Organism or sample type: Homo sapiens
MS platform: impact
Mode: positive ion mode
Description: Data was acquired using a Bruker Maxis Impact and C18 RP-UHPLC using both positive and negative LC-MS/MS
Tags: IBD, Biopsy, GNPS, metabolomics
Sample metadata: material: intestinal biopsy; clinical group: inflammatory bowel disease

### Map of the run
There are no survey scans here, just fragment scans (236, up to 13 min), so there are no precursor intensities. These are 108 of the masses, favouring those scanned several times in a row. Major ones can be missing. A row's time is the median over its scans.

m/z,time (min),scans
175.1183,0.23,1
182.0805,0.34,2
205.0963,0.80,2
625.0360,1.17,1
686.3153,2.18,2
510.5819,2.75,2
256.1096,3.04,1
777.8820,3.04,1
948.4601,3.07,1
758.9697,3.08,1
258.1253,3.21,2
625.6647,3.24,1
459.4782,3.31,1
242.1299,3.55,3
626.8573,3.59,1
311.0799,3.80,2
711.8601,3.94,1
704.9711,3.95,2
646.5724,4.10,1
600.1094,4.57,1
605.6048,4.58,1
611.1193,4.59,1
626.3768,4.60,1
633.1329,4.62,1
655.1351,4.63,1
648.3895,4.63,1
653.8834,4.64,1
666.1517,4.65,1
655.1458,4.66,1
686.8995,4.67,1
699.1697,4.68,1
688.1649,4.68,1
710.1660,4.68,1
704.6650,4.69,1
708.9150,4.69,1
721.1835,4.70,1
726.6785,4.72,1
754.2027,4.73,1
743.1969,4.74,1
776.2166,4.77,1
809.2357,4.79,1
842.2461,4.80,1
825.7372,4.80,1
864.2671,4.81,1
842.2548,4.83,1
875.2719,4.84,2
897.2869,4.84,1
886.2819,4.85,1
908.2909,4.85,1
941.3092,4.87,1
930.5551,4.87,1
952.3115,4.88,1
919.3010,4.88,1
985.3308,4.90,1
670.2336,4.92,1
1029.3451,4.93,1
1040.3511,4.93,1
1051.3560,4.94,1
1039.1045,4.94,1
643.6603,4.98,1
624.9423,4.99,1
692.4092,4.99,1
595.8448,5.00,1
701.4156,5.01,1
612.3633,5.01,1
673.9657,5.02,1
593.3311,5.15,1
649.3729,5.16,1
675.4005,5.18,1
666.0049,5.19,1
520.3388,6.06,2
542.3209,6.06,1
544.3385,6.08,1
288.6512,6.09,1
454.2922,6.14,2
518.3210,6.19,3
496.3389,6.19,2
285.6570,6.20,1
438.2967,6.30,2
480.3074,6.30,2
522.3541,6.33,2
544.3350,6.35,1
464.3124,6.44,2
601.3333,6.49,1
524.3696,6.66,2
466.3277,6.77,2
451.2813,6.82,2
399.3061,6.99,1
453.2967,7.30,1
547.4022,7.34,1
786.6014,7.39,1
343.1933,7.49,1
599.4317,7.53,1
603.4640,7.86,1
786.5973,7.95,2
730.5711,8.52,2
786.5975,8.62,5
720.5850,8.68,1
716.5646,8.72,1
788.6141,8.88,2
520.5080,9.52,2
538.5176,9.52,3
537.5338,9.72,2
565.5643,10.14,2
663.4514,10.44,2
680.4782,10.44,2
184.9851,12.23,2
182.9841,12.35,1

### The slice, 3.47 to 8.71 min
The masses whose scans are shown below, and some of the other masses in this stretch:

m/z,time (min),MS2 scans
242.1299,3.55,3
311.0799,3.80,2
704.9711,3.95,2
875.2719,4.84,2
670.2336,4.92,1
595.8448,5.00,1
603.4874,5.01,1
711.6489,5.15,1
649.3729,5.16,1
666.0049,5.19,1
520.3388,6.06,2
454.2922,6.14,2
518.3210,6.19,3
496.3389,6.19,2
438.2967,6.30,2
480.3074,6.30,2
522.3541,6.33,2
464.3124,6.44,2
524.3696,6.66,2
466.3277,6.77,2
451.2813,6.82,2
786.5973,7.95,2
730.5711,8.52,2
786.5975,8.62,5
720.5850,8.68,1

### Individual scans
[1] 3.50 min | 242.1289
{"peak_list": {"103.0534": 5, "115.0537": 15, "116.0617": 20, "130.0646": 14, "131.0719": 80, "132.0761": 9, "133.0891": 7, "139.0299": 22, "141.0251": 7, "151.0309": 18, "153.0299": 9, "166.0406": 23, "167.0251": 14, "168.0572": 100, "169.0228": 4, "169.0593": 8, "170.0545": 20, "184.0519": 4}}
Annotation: Tentatively threo-Dihydrobupropion, CC(NC(C)(C)C)C(O)c1cccc(Cl)c1 (C13H20ClNO, [M+H]+).

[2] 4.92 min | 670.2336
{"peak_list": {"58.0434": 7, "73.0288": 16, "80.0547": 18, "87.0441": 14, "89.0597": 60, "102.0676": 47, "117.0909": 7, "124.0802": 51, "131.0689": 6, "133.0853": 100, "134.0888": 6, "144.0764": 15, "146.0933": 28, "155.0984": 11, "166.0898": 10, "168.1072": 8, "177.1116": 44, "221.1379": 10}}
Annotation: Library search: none. Formula: undetermined. Small ions: 117.0909 C6H13O2+, 89.0597 C4H9O2+, 87.0441 C4H7O2+, 73.0288 C3H5O2+.

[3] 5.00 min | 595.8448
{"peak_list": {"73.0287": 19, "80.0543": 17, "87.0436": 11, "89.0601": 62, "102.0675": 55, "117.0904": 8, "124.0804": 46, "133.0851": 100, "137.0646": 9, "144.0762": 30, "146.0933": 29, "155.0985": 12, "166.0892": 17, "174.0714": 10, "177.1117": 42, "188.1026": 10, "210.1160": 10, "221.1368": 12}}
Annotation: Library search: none. Formula: undetermined. Small ions: 89.0601 C4H9O2+, 87.0436 C4H7O2+, 73.0287 C3H5O2+.

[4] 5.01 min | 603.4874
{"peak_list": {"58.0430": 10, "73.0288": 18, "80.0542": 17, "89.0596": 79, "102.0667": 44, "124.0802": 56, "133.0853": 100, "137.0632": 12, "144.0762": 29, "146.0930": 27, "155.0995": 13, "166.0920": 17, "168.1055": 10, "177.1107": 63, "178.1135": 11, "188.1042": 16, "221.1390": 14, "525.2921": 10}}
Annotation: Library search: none. Formula: undetermined. Small ions: 89.0596 C4H9O2+, 73.0288 C3H5O2+.

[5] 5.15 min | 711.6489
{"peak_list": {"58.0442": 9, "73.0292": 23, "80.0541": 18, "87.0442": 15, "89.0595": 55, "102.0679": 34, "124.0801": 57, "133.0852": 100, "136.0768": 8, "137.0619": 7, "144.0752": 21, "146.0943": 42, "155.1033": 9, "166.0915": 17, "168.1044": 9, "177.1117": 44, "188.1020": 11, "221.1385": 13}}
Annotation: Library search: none. Formula: undetermined. Small ions: 89.0595 C4H9O2+, 87.0442 C4H7O2+.

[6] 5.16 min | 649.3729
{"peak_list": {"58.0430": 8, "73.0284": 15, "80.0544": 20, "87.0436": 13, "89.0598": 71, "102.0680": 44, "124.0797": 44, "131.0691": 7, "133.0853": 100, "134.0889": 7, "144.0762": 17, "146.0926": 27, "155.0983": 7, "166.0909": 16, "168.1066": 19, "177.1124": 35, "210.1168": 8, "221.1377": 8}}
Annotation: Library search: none. Formula: undetermined. Small ions: 89.0598 C4H9O2+, 87.0436 C4H7O2+, 73.0284 C3H5O2+.

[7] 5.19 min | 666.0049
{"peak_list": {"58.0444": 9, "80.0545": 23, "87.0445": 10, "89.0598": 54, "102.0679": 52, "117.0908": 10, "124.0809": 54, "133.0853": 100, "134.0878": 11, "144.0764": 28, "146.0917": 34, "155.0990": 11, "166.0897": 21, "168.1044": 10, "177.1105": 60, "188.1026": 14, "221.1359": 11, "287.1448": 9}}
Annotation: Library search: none. Formula: undetermined. Small ions: 117.0908 C6H13O2+, 89.0598 C4H9O2+, 87.0445 C4H7O2+.

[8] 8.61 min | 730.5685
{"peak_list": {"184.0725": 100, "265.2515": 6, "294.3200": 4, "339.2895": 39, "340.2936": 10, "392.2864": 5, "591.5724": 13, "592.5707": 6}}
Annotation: Ion formula probably C41H81NO7P+.
Peak formulas, by exact mass: m/z 184.0725 C5H15NO4P+; m/z 265.2515 C18H33O+; m/z 339.2895 C21H39O3+; m/z 591.5724 C39H75O3+

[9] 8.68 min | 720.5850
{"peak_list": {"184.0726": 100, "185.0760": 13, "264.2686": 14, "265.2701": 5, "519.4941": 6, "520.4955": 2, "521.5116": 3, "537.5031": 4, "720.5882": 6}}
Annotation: Lipid: PC O-32:0 (C40H82NO7P, [M+H]+).
Peak formulas, by exact mass: m/z 184.0726 C5H15NO4P+; m/z 264.2686 C18H34N+; m/z 720.5882 C40H83NO7P+ (precursor)

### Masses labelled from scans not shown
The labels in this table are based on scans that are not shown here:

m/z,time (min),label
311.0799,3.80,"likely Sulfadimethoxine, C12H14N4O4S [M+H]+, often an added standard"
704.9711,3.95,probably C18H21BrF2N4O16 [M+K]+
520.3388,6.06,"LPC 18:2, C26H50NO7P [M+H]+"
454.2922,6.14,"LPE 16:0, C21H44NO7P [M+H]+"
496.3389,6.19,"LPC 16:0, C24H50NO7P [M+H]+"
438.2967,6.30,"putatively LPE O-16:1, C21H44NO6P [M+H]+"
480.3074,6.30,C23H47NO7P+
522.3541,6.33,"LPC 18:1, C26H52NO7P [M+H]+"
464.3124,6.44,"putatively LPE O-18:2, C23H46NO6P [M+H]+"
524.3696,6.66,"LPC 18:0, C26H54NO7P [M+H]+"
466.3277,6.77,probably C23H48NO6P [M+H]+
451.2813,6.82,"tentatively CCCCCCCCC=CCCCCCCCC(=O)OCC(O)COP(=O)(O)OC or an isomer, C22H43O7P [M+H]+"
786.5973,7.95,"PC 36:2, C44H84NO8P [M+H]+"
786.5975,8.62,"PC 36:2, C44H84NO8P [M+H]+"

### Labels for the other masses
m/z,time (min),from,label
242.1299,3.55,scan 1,"tentatively threo-Dihydrobupropion, C13H20ClNO [M+H]+"
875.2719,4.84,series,"likely a PEG-type polymer or detergent, one of a series 44.026 Da apart in neutral mass"
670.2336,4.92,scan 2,no label
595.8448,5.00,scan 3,no label
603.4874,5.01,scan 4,no label
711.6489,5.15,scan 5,no label
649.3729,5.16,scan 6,no label
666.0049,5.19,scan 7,no label
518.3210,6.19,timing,probably [M+Na]+ of the molecule that gives 496.3389 (LPC 16:0)
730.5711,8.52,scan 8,tentatively C41H81NO7P+
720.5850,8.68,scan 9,"PC O-32:0, C40H82NO7P [M+H]+"

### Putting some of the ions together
- At 6.19 min, 2 masses probably come from one molecule, LPC 16:0 (C24H50NO7P): 496.3389 [M+H]+ and 518.3210 [M+Na]+.